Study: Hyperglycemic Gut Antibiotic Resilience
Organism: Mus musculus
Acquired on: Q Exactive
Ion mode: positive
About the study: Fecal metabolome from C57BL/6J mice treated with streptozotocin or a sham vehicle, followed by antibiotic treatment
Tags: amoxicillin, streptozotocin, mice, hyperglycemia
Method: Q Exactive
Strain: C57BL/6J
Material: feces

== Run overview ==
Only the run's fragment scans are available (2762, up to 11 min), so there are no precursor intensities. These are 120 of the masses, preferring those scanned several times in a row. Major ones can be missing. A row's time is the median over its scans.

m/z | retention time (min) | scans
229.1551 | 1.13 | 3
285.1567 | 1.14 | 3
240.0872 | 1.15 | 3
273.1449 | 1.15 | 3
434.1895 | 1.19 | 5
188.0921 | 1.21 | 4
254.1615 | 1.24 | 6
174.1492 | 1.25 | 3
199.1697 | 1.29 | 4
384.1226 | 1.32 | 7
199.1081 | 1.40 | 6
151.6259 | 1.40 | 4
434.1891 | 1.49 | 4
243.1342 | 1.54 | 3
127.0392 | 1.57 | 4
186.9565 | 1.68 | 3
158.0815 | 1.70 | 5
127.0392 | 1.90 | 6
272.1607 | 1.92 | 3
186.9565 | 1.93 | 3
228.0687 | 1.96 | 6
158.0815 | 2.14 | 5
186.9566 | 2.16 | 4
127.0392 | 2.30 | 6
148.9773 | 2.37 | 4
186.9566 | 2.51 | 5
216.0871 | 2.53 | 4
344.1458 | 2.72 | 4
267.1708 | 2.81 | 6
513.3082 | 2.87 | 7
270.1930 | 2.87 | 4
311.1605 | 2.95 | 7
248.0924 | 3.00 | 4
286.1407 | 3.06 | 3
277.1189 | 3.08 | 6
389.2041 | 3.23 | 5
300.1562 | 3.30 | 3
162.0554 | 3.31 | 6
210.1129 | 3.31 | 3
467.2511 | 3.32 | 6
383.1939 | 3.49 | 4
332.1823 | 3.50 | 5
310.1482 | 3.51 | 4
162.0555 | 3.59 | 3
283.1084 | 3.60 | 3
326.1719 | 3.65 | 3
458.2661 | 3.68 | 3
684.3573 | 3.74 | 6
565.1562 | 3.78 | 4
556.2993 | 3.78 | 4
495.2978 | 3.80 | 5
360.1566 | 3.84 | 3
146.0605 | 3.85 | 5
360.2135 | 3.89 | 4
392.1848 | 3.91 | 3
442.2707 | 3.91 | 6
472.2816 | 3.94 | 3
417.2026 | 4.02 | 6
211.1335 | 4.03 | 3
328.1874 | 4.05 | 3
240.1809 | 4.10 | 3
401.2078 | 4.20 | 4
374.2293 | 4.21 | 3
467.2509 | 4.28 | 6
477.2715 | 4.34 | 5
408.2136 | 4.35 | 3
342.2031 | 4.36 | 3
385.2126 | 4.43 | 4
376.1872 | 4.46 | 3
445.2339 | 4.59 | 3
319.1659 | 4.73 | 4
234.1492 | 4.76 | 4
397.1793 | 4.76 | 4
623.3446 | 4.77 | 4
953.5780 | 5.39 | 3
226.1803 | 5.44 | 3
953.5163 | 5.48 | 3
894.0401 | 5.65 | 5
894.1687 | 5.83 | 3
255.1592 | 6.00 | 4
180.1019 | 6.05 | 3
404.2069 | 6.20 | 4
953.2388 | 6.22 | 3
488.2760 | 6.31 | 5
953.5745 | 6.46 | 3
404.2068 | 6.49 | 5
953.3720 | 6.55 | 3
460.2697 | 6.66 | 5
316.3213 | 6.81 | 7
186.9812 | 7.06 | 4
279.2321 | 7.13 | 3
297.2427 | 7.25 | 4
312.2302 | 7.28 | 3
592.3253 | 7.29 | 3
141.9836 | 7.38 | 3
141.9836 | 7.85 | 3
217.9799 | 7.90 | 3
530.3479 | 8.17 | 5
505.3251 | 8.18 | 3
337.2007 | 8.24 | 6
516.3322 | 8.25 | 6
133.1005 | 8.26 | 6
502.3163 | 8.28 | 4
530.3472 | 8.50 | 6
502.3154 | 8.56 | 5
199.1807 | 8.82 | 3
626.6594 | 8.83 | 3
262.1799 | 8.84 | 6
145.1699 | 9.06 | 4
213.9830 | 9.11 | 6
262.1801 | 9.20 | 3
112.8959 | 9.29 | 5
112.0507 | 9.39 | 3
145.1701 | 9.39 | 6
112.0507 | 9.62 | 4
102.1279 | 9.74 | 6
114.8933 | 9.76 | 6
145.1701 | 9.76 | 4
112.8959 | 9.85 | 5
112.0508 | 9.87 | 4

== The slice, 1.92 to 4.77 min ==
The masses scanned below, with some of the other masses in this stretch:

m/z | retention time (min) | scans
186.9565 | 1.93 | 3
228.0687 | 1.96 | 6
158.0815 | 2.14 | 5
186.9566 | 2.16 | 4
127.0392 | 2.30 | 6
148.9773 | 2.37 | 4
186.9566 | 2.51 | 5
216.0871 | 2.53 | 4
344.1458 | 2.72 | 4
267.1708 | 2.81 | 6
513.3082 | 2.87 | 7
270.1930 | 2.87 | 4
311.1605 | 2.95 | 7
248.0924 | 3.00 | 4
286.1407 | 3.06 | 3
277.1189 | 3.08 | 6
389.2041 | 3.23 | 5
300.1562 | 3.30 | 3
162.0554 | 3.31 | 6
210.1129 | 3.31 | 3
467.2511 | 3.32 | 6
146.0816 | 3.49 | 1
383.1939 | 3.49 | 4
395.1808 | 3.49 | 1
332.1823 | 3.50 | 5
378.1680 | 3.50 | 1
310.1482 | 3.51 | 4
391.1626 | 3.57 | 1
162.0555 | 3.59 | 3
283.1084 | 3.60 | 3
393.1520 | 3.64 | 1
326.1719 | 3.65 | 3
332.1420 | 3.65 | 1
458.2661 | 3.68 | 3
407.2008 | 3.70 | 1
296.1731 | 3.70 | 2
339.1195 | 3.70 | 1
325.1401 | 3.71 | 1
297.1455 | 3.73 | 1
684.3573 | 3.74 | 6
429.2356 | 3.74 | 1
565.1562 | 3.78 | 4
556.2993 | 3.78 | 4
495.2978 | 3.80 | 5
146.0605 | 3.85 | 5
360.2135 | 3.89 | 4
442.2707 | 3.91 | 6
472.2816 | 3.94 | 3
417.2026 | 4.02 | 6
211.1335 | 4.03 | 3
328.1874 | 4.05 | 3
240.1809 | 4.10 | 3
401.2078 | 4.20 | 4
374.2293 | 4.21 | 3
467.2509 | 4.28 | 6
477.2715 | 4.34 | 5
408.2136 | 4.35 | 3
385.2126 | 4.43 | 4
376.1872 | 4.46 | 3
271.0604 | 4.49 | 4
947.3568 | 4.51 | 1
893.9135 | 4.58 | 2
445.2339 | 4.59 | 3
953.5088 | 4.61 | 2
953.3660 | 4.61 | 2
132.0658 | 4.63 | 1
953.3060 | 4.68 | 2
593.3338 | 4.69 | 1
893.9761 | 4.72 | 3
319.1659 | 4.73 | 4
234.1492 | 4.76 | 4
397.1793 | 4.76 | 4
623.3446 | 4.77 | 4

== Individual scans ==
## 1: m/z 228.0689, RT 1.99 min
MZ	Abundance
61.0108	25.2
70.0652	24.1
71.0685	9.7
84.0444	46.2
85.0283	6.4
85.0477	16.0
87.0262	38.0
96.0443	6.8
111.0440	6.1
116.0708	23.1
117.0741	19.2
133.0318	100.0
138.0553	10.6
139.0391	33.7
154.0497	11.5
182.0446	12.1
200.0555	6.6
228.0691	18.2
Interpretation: Best ion formula, uncertain: C10H14NO3S+. A better scan would help confirm this.
Peak assignments: 228.0691: C10H14NO3S+ precursor; 154.0497: C7H8NO3+ (loss of C3H6S); 139.0391: C7H7O3+ (loss of C3H7NS); 138.0553: C7H8NO2+ (loss of C3H6OS); 133.0318: C5H9O2S+ (loss of C5H5NO); 116.0708: C5H10NO2+ (loss of C5H4OS); 111.0440: C6H7O2+ (loss of C4H7NOS); 96.0443: C5H6NO+ (loss of C5H8O2S); 87.0262: C4H7S+ (loss of C6H7NO3); 85.0283: C4H5O2+ (loss of C6H9NOS); 84.0444: C4H6NO+ (loss of C6H8O2S); 70.0652: C4H8N+ (loss of C6H6O3S); 61.0108: C2H5S+ (loss of C8H9NO3)
Chance of each structure for C10H14NO3S [M]+: CSCCC(C(=O)O)[n+]1cccc(O)c1 (in silico): 0.15; something else: 0.85

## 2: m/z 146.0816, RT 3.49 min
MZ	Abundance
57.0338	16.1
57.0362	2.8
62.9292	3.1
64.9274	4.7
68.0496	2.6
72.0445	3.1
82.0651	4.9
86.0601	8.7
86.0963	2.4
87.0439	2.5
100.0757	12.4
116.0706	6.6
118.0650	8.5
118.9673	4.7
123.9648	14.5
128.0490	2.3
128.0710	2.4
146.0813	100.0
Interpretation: Ion C6H12NO3+, likely [M+H]+ of C6H11NO3; structure open.
Peak assignments: 146.0813: C6H12NO3+ precursor; 128.0710: C6H10NO2+ (loss of H2O); 116.0706: C5H10NO2+ (loss of CH2O); 100.0757: C5H10NO+ (loss of CH2O2); 87.0439: C4H7O2+ (loss of C2H5NO); 86.0601: C4H8NO+ (loss of C2H4O2); 82.0651: C5H8N+ (loss of CH2O2 + H2O); 72.0445: C3H6NO+ (loss of C3H6O2); 68.0496: C4H6N+ (loss of C2H6O3); 57.0338: C3H5O+ (loss of C3H7NO2)

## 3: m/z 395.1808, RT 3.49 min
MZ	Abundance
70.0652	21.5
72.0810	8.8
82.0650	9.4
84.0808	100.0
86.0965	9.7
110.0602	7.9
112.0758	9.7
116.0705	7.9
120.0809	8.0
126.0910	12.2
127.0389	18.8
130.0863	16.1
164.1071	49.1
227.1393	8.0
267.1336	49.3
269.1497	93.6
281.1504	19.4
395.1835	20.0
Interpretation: Ranked ion formulas (unconfirmed): C19H27N2O7+, score 0.19. By mass alone: 164.1071 C10H14NO+, 130.0863 C6H12NO2+, 127.0389 C6H7O3+, 120.0809 C8H10N+, 116.0705 C5H10NO2+, 112.0758 C6H10NO+, 110.0602 C6H8NO+, 86.0965 C5H12N+, 84.0808 C5H10N+, 82.0650 C5H8N+, 72.0810 C4H10N+, 70.0652 C4H8N+.

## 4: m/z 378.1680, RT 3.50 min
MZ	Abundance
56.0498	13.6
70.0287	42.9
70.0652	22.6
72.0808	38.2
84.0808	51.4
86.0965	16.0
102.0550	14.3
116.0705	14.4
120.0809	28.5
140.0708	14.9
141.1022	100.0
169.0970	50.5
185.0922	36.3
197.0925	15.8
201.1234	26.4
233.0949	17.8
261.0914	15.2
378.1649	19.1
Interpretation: Best ion formula, uncertain: C18H24N3O6+. A better scan would help confirm this.
Peak assignments: 378.1649: C18H24N3O6+ precursor; 233.0949: C15H11N3+•; 201.1234: C9H17N2O3+ (loss of C9H7NO3); 197.0925: C9H13N2O3+ (loss of C9H11NO3); 185.0922: C8H13N2O3+ (loss of C10H11NO3); 169.0970: C8H13N2O2+; 141.1022: C7H13N2O+; 140.0708: C7H10NO2+; 120.0809: C8H10N+; 116.0705: C5H10NO2+; 102.0550: C4H8NO2+; 86.0965: C5H12N+; 84.0808: C5H10N+; 72.0808: C4H10N+; 70.0652: C4H8N+; 70.0287: C3H4NO+; 56.0498: C3H6N+
Chance of each structure for C18H23N3O6 [M+H]+: Asp-Phe-Pro, NC(CC(=O)O)C(=O)NC(Cc1ccccc1)C(=O)N1CCCC1C(=O)O: 0.23; something else: 0.77

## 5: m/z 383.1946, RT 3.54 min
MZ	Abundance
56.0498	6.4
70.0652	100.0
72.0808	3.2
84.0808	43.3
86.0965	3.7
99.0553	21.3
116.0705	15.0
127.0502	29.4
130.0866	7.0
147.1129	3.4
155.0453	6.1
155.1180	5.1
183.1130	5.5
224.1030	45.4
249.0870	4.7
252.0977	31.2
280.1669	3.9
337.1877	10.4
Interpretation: Best ion formula, uncertain: C17H27N4O6+. This ion alone may not settle the call.
Peak assignments: 337.1877: C16H25N4O4+ (loss of CH2O2); 252.0977: C11H14N3O4+ (loss of C6H13NO2); 249.0870: C12H13N2O4+ (loss of C5H14N2O2); 224.1030: C10H14N3O3+ (loss of C7H13NO3); 183.1130: C9H15N2O2+; 155.1180: C8H15N2O+; 155.0453: C6H7N2O3+; 130.0866: C6H12NO2+; 127.0502: C5H7N2O2+; 116.0705: C5H10NO2+; 99.0553: C4H7N2O+; 84.0808: C5H10N+; 70.0652: C4H8N+; 56.0498: C3H6N+

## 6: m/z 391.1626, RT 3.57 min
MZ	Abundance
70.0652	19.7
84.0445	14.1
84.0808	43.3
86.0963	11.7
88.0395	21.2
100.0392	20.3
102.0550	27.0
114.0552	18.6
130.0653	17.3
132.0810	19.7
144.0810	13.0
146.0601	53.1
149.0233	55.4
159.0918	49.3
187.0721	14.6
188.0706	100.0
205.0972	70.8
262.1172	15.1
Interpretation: By mass alone: 159.0918 C10H11N2+, 144.0810 C10H10N+, 132.0810 C9H10N+, 130.0653 C9H8N+, 114.0552 C5H8NO2+, 102.0550 C4H8NO2+, 100.0392 C4H6NO2+, 88.0395 C3H6NO2+, 86.0963 C5H12N+, 84.0808 C5H10N+, 84.0445 C4H6NO+, 70.0652 C4H8N+.

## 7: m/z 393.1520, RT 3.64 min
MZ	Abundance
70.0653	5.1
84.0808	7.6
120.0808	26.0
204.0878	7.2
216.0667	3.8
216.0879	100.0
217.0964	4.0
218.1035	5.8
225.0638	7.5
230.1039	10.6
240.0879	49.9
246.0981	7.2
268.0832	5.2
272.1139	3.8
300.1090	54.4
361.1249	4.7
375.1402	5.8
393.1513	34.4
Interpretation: [M+H]+ of C16H20N6O6; best candidate, uncertain: COC(=O)NC(C(=O)OC)C(O)Cc1c(C)nc2n(C)c3nc[nH]c3c(=O)n12. Class: Carboxylic acids and derivatives.
Peak assignments: 393.1513: C16H21N6O6+ precursor; 375.1402: C16H19N6O5+ (loss of H2O); 361.1249: C15H17N6O5+ (loss of CH4O); 300.1090: C14H14N5O3+ (loss of C2H7NO3); 268.0832: C13H10N5O2+; 240.0879: C12H10N5O+ (loss of C4H11NO5); 230.1039: C11H12N5O+ (loss of C5H9NO5); 218.1035: C10H12N5O+ (loss of C6H9NO5); 216.0879: C10H10N5O+ (loss of C6H11NO5); 204.0878: C9H10N5O+ (loss of C7H11NO5); 120.0808: C8H10N+; 84.0808: C5H10N+; 70.0653: C4H8N+
Chance of each structure for C16H20N6O6 [M+H]+: COC(=O)NC(C(=O)OC)C(O)Cc1c(C)nc2n(C)c3nc[nH]c3c(=O)n12: 0.67; something else: 0.33

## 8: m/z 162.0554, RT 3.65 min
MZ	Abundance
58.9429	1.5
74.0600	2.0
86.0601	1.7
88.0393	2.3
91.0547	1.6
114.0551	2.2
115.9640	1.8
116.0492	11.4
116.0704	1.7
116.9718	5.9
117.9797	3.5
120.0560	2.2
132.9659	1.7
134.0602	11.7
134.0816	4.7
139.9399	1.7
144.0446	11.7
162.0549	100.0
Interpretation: Ion C9H8NO2+, likely [M+H]+ of C9H7NO2; structure open. A better scan would help confirm this.
Peak assignments: 162.0549: C9H8NO2+ precursor; 144.0446: C9H6NO+ (loss of H2O); 134.0602: C8H8NO+ (loss of CO); 116.0492: C8H6N+ (loss of CH2O2); 91.0547: C7H7+ (loss of C2HNO2)
Chance of each structure for C9H7NO2 [M+H]+: 2,8-Quinolinediol, O=c1ccc2cccc(O)c2[nH]1: 0.31; 3-hydroxy-3H-quinolin-2-one, O=C1N=c2ccccc2=CC1O: 0.10; 3-hydroxy-1H-quinolin-2-one, O=c1[nH]c2ccccc2cc1O: 0.06; something else: 0.53

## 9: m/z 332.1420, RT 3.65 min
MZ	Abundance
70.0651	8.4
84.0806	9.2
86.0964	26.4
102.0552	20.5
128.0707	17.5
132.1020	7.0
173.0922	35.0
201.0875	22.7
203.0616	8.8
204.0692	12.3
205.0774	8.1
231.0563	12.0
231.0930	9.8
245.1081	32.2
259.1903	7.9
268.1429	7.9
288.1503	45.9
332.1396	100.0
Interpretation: Ion C17H19FN3O3+, likely [M+H]+ of C17H18FN3O3; structure open.
Peak assignments: 332.1396: C17H19FN3O3+ precursor; 288.1503: C16H19FN3O+ (loss of CO2); 231.0930: C13H12FN2O+ (loss of C4H7NO2); 231.0563: C12H8FN2O2+ (loss of C5H11NO); 205.0774: C11H10FN2O+ (loss of C6H9NO2); 203.0616: C11H8FN2O+ (loss of C6H11NO2); 173.0922: C7H13N2O3+ (loss of C10H6FN); 132.1020: C6H14NO2+; 128.0707: C6H10NO2+; 102.0552: C4H8NO2+; 86.0964: C5H12N+; 84.0806: C5H10N+; 70.0651: C4H8N+

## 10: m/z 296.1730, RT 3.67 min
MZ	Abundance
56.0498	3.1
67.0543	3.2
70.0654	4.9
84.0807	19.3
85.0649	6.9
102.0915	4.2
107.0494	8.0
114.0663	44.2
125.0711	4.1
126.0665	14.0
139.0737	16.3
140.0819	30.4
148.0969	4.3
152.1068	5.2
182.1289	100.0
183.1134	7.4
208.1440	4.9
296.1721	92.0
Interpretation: Ranked ion formulas (unconfirmed): C13H22N5O3+, score 0.08. By mass alone: 152.1068 C9H14NO+, 140.0819 C6H10N3O+, 126.0665 C5H8N3O+, 114.0663 C4H8N3O+, 107.0494 C7H7O+, 85.0649 C5H9O+, 84.0807 C5H10N+.

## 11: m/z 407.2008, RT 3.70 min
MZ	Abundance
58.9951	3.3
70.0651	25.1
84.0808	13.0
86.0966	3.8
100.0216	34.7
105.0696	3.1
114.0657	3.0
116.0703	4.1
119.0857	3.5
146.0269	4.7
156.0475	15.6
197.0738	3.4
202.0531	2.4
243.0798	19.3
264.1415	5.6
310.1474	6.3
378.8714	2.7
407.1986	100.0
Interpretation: Ranked ion formulas (unconfirmed): C21H31N2O4S+, score 0.63. If right, neutral C21H30N2O4S, [M+H]+. Under C21H31N2O4S+: assigned product ions: 310.1474 C16H24NO3S+, 264.1415 C15H22NOS+, 243.0798 C10H15N2O3S+, 202.0531 C8H12NO3S+, 197.0738 C9H13N2OS+, 156.0475 C7H10NOS+, 146.0269 C5H8NO2S+, 119.0857 C9H11+, 116.0703 C5H10NO2+, 105.0696 C8H9+, 100.0216 C4H6NS+, 86.0966 C5H12N+, 84.0808 C5H10N+, 70.0651 C4H8N+, 58.9951 C2H3S+.

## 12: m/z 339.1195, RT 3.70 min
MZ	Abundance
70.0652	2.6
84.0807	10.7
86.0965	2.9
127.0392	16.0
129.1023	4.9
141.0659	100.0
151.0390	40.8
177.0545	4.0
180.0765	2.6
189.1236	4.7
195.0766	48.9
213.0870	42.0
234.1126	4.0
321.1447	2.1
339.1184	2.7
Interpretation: Ranked ion formulas (unconfirmed): C15H19N2O7+, score 0.86. If right, neutral C15H18N2O7, [M+H]+. Under C15H19N2O7+: assigned ions: 234.1126 C13H16NO3+, 213.0870 C9H13N2O4+, 195.0766 C9H11N2O3+, 151.0390 C8H7O3+, 141.0659 C6H9N2O2+, 129.1023 C6H13N2O+, 127.0392 C6H7O3+, 84.0807 C5H10N+.

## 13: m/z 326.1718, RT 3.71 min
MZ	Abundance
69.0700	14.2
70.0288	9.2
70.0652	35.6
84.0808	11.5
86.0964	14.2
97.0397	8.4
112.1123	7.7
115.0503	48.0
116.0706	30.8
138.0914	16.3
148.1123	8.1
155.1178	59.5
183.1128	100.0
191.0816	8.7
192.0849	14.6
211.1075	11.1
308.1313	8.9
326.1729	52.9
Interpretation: Best ion formula, uncertain: C15H24N3O5+. A better scan would help confirm this.
Peak assignments: 326.1729: C15H24N3O5+ precursor; 211.1075: C10H15N2O3+ (loss of C5H9NO2); 191.0816: C10H11N2O2+ (loss of C5H13NO3); 183.1128: C9H15N2O2+ (loss of C6H9NO3); 155.1178: C8H15N2O+ (loss of C7H9NO4); 148.1123: C10H14N+ (loss of C5H10N2O5); 138.0914: C8H12NO+ (loss of C7H12N2O4); 116.0706: C5H10NO2+; 115.0503: C4H7N2O2+; 112.1123: C7H14N+; 97.0397: C4H5N2O+; 86.0964: C5H12N+; 84.0808: C5H10N+; 70.0652: C4H8N+; 70.0288: C3H4NO+; 69.0700: C5H9+

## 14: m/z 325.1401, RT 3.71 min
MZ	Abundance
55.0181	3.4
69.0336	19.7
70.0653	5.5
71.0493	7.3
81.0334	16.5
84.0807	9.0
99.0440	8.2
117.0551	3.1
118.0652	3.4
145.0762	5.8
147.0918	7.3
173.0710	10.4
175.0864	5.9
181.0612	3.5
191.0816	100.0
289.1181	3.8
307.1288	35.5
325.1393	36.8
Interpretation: Likely Quinoxalinedione + 2Methyl +, Cc1cc2[nH]c(=O)c(=O)n(CC(O)C(O)C(O)CO)c2cc1C (C15H20N2O6, [M+H]+). Class: Diazanaphthalenes.
Peak assignments: 325.1393: C15H21N2O6+ precursor; 307.1288: C15H19N2O5+ (loss of H2O); 191.0816: C10H11N2O2+ from *n1c(=O)c(=O)[nH]c2cc(C)c(C)cc21; 175.0864: C10H11N2O+ (loss of C5H10O5); 173.0710: C10H9N2O+ (loss of C5H12O5); 147.0918: C9H11N2+ (loss of C6H10O6); 145.0762: C9H9N2+ (loss of C6H12O6); 99.0440: C5H7O2+; 84.0807: C5H10N+; 81.0334: C5H5O+; 71.0493: C4H7O+; 70.0653: C4H8N+; 69.0336: C4H5O+
Chance of each structure for C15H20N2O6 [M+H]+: Quinoxalinedione + 2Methyl +, Cc1cc2[nH]c(=O)c(=O)n(CC(O)C(O)C(O)CO)c2cc1C: 0.83; something else: 0.17

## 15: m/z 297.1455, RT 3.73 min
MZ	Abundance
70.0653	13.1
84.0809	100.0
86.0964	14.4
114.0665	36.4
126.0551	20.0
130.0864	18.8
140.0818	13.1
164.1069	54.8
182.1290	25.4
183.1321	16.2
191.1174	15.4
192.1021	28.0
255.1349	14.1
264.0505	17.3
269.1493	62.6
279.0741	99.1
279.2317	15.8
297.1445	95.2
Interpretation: Best ion formula, uncertain: C14H21N2O5+.
Peak assignments: 297.1445: C14H21N2O5+ precursor; 269.1493: C13H21N2O4+ (loss of CO); 255.1349: C12H19N2O4+ (loss of C2H2O); 192.1021: C11H14NO2+ (loss of C3H7NO3); 191.1174: C11H15N2O+ (loss of C3H6O4); 164.1069: C10H14NO+ (loss of C4H7NO4); 130.0864: C6H12NO2+ (loss of C8H9NO3); 126.0551: C6H8NO2+ (loss of C8H13NO3); 86.0964: C5H12N+; 84.0809: C5H10N+; 70.0653: C4H8N+

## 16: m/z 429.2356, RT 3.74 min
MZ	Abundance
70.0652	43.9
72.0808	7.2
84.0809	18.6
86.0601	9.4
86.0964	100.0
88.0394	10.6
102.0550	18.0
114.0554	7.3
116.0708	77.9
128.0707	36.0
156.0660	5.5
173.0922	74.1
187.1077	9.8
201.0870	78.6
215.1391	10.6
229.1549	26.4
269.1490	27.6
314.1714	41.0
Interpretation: Ion C19H33N4O7+, likely [M+H]+ of C19H32N4O7; structure open.
Peak assignments: 314.1714: C14H24N3O5+ (loss of C5H9NO2); 269.1490: C13H21N2O4+ (loss of C6H12N2O3); 229.1549: C11H21N2O3+; 215.1391: C10H19N2O3+; 201.0870: C8H13N2O4+; 187.1077: C8H15N2O3+; 173.0922: C7H13N2O3+; 156.0660: C7H10NO3+; 128.0707: C6H10NO2+; 116.0708: C5H10NO2+; 114.0554: C5H8NO2+; 102.0550: C4H8NO2+; 88.0394: C3H6NO2+; 86.0964: C5H12N+; 86.0601: C4H8NO+; 84.0809: C5H10N+; 72.0808: C4H10N+; 70.0652: C4H8N+

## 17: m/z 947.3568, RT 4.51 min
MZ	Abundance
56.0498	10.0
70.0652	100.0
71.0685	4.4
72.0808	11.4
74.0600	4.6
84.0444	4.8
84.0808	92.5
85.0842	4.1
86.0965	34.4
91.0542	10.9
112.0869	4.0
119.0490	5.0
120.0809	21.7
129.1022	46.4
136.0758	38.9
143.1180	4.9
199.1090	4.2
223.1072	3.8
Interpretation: By mass alone: 136.0758 C8H10NO+, 129.1022 C6H13N2O+, 120.0809 C8H10N+, 91.0542 C7H7+, 86.0965 C5H12N+, 84.0808 C5H10N+, 72.0808 C4H10N+, 70.0652 C4H8N+, 56.0498 C3H6N+.

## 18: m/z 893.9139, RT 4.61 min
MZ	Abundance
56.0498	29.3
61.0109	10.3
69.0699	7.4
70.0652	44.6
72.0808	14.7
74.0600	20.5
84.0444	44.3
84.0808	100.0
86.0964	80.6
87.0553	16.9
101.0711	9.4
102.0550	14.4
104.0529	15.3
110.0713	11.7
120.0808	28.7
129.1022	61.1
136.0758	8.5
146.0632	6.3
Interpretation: By mass alone: 136.0758 C8H10NO+, 129.1022 C6H13N2O+, 120.0808 C8H10N+, 110.0713 C5H8N3+, 102.0550 C4H8NO2+, 101.0711 C4H9N2O+, 87.0553 C3H7N2O+, 86.0964 C5H12N+, 84.0808 C5H10N+, 84.0444 C4H6NO+, 74.0600 C3H8NO+, 72.0808 C4H10N+, 70.0652 C4H8N+, 69.0699 C5H9+, 56.0498 C3H6N+.

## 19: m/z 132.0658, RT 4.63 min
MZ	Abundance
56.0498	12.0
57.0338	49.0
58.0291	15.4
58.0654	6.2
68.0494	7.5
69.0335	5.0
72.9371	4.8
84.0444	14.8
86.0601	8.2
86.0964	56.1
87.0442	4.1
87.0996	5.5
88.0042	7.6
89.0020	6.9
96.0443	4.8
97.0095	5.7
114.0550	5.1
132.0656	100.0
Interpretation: Ion C5H10NO3+, likely [M+H]+ of C5H9NO3; structure open.
Peak assignments: 132.0656: C5H10NO3+ precursor; 114.0550: C5H8NO2+ (loss of H2O); 96.0443: C5H6NO+ (loss of 2 H2O); 87.0442: C4H7O2+ (loss of CH3NO); 86.0601: C4H8NO+ (loss of CH2O2); 84.0444: C4H6NO+ (loss of CH4O2); 69.0335: C4H5O+ (loss of CH5NO2); 68.0494: C4H6N+ (loss of CH2O2 + H2O); 58.0654: C3H8N+ (loss of C2H2O3); 58.0291: C2H4NO+ (loss of C3H6O2); 57.0338: C3H5O+ (loss of C2H5NO2); 56.0498: C3H6N+ (loss of C2H4O3)
Chance of each structure for C5H9NO3 [M+H]+: [2-(hydroxymethyl)-4,5-dihydro-1,3-oxazol-4-yl]methanol, OCC1=NC(CO)CO1: 0.07; 2-(hydroxymethyl)-3,4-dihydro-2H-pyrrole-3,4-diol, OCC1N=CC(O)C1O: 0.05; something else: 0.88

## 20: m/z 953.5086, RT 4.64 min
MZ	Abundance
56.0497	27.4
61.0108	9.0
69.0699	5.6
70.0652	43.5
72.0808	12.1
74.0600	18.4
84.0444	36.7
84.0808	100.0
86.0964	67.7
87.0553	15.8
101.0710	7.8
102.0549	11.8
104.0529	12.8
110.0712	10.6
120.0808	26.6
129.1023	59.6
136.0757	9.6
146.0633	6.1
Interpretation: By mass alone: 136.0757 C8H10NO+, 129.1023 C6H13N2O+, 120.0808 C8H10N+, 110.0712 C5H8N3+, 102.0549 C4H8NO2+, 101.0710 C4H9N2O+, 87.0553 C3H7N2O+, 86.0964 C5H12N+, 84.0808 C5H10N+, 84.0444 C4H6NO+, 74.0600 C3H8NO+, 72.0808 C4H10N+, 70.0652 C4H8N+, 69.0699 C5H9+, 56.0497 C3H6N+.

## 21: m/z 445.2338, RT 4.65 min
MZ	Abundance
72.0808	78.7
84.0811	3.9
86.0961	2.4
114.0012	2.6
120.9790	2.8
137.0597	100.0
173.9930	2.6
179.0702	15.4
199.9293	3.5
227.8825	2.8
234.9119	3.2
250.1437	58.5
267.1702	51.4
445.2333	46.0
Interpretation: [M+H]+ of C24H32N2O6; best candidate, uncertain: JBIR-94, COc1cc(CCC(=O)NCCCCNC(=O)CCc2ccc(O)c(OC)c2)ccc1O. Class: Phenols.
Peak assignments: 445.2333: C24H33N2O6+ precursor; 267.1702: C14H23N2O3+ (loss of C10H10O3); 250.1437: C14H20NO3+ (loss of C10H13NO3); 179.0702: C10H11O3+; 137.0597: C8H9O2+; 72.0808: C4H10N+
Chance of each structure for C24H32N2O6 [M+H]+: JBIR-94, COc1cc(CCC(=O)NCCCCNC(=O)CCc2ccc(O)c(OC)c2)ccc1O: 0.69; something else: 0.31

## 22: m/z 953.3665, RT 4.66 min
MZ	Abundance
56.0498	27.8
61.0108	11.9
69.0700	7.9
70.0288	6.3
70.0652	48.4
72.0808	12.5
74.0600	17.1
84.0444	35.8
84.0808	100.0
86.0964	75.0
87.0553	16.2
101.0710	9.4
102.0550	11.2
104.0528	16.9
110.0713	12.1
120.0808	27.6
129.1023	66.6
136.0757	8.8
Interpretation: By mass alone: 136.0757 C8H10NO+, 129.1023 C6H13N2O+, 120.0808 C8H10N+, 110.0713 C5H8N3+, 102.0550 C4H8NO2+, 101.0710 C4H9N2O+, 87.0553 C3H7N2O+, 86.0964 C5H12N+, 84.0808 C5H10N+, 84.0444 C4H6NO+, 74.0600 C3H8NO+, 72.0808 C4H10N+, 70.0652 C4H8N+, 70.0288 C3H4NO+, 69.0700 C5H9+, 56.0498 C3H6N+.

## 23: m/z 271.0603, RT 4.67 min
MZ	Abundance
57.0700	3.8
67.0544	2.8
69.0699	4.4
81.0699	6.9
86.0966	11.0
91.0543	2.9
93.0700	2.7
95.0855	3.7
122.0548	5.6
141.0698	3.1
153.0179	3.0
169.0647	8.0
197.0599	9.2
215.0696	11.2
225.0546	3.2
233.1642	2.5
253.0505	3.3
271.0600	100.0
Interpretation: Precursor loses H2O to 253.0505, CH2O2 to 225.0546, C2H2O3 to 197.0599. By mass alone: 141.0698 C11H9+, 91.0543 C7H7+, 86.0966 C5H12N+, 69.0699 C5H9+, 67.0544 C5H7+, 57.0700 C4H9+.

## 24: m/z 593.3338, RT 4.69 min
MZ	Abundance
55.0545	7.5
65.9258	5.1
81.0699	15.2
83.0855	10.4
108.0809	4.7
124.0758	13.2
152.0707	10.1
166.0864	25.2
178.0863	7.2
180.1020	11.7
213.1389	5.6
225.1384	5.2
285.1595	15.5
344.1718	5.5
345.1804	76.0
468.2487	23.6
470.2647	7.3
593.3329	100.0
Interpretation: [M+H]+ of C33H44N4O6; best candidate, uncertain: Urobilinogen, CCC1=C(C)C(Cc2[nH]c(Cc3[nH]c(CC4NC(=O)C(C)=C4CC)c(C)c3CCC(=O)O)c(CCC(=O)O)c2C)NC1=O. Class: Tetrapyrroles and derivatives.
Peak assignments: 593.3329: C33H45N4O6+ precursor; 470.2647: C26H36N3O5+ (loss of C7H9NO); 468.2487: C26H34N3O5+ (loss of C7H11NO); 345.1804: C19H25N2O4+; 285.1595: C17H21N2O2+; 225.1384: C15H17N2+; 213.1389: C14H17N2+; 180.1020: C10H14NO2+; 178.0863: C10H12NO2+; 166.0864: C9H12NO2+; 152.0707: C8H10NO2+; 124.0758: C7H10NO+; 108.0809: C7H10N+; 83.0855: C6H11+; 81.0699: C6H9+; 55.0545: C4H7+
Chance of each structure for C33H44N4O6 [M+H]+: Urobilinogen, CCC1=C(C)C(Cc2[nH]c(Cc3[nH]c(CC4NC(=O)C(C)=C4CC)c(C)c3CCC(=O)O)c(CCC(=O)O)c2C)NC1=O: 0.52; CCC1=C(C)C(Cc2[nH]c(Cc3[nH]c(CC4NC(=O)C(CC)=C4C)c(C)c3CCC(=O)O)c(CCC(=O)O)c2C)NC1=O: 0.04; something else: 0.44

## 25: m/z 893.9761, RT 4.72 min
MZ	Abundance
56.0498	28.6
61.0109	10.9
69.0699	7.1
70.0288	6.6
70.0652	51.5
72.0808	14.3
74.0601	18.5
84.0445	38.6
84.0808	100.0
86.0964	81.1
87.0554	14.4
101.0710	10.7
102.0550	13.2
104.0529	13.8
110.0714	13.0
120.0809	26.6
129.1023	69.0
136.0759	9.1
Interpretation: By mass alone: 136.0759 C8H10NO+, 129.1023 C6H13N2O+, 120.0809 C8H10N+, 110.0714 C5H8N3+, 102.0550 C4H8NO2+, 101.0710 C4H9N2O+, 87.0554 C3H7N2O+, 86.0964 C5H12N+, 84.0808 C5H10N+, 84.0445 C4H6NO+, 74.0601 C3H8NO+, 72.0808 C4H10N+, 70.0652 C4H8N+, 70.0288 C3H4NO+, 69.0699 C5H9+, 56.0498 C3H6N+.

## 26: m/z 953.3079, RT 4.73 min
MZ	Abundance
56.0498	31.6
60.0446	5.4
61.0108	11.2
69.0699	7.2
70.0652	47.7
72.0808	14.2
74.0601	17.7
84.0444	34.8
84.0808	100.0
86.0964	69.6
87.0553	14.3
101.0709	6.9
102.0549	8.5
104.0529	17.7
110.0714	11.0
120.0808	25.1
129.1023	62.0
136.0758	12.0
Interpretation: By mass alone: 136.0758 C8H10NO+, 129.1023 C6H13N2O+, 120.0808 C8H10N+, 110.0714 C5H8N3+, 102.0549 C4H8NO2+, 101.0709 C4H9N2O+, 87.0553 C3H7N2O+, 86.0964 C5H12N+, 84.0808 C5H10N+, 84.0444 C4H6NO+, 74.0601 C3H8NO+, 72.0808 C4H10N+, 70.0652 C4H8N+, 69.0699 C5H9+, 60.0446 C2H6NO+, 56.0498 C3H6N+.

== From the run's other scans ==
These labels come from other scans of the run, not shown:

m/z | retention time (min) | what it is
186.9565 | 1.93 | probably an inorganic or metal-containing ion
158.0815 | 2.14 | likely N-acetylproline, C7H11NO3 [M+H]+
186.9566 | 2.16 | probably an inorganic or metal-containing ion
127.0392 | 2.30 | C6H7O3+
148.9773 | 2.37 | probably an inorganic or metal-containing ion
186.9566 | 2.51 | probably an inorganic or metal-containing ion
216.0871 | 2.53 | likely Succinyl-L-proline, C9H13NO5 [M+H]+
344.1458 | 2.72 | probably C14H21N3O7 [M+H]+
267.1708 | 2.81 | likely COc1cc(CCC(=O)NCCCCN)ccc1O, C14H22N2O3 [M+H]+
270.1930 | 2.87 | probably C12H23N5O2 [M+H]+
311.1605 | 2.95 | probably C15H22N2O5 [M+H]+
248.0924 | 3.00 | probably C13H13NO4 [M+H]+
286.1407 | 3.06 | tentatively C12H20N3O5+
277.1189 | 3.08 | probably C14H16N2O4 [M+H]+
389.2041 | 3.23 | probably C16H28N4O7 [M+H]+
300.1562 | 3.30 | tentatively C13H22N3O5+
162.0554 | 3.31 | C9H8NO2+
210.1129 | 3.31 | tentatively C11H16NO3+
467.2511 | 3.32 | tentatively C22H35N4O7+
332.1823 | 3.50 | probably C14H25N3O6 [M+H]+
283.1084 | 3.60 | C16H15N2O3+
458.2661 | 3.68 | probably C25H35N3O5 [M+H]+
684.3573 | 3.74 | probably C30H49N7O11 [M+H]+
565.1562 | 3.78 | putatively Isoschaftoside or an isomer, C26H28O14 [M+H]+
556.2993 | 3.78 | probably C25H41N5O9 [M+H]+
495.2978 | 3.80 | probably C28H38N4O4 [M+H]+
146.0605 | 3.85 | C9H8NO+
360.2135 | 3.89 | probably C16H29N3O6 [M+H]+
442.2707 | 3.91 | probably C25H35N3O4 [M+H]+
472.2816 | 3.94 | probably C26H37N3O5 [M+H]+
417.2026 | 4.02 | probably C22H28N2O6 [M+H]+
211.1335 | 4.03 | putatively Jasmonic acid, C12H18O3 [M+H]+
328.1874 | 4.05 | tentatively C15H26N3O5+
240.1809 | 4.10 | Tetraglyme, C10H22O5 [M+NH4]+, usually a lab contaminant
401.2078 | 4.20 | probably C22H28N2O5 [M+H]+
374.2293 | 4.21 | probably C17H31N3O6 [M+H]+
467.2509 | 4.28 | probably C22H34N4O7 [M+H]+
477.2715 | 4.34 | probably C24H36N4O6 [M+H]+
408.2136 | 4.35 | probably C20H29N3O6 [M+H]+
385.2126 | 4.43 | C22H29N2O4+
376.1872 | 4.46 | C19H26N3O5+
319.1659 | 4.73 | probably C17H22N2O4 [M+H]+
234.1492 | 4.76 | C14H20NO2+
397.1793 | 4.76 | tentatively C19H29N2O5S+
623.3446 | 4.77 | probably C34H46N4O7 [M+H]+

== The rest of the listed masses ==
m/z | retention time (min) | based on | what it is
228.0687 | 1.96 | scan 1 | tentatively C10H14NO3S+
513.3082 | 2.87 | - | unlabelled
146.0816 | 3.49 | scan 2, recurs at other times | probably C6H11NO3 [M+H]+ (perhaps background, or a peak's tail)
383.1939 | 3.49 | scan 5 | tentatively C17H27N4O6+
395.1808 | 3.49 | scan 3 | unlabelled
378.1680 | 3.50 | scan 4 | tentatively C18H24N3O6+
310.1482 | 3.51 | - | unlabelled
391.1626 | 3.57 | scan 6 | unlabelled
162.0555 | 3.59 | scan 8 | probably C9H7NO2 [M+H]+
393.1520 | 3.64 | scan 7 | tentatively COC(=O)NC(C(=O)OC)C(O)Cc1c(C)nc2n(C)c3nc[nH]c3c(=O)n12, C16H20N6O6 [M+H]+
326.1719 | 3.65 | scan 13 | tentatively C15H24N3O5+
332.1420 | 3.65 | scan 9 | probably C17H18FN3O3 [M+H]+
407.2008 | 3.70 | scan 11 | unlabelled
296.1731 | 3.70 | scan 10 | unlabelled
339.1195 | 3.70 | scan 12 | unlabelled
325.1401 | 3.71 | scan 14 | likely Quinoxalinedione + 2Methyl +, C15H20N2O6 [M+H]+
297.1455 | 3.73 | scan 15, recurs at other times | tentatively C14H21N2O5+ (perhaps background, or a peak's tail)
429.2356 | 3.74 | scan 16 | probably C19H32N4O7 [M+H]+
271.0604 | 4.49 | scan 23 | unlabelled
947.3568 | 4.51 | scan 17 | unlabelled
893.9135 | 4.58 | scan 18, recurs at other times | unlabelled (perhaps background, or a peak's tail)
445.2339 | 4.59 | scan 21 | tentatively JBIR-94, C24H32N2O6 [M+H]+
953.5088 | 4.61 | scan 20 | unlabelled
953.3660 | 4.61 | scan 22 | unlabelled
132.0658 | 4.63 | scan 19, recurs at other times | probably C5H9NO3 [M+H]+ (perhaps background, or a peak's tail)
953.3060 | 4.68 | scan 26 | unlabelled
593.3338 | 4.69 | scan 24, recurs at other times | tentatively Urobilinogen, C33H44N4O6 [M+H]+ (perhaps background, or a peak's tail)
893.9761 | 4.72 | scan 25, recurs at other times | unlabelled (perhaps background, or a peak's tail)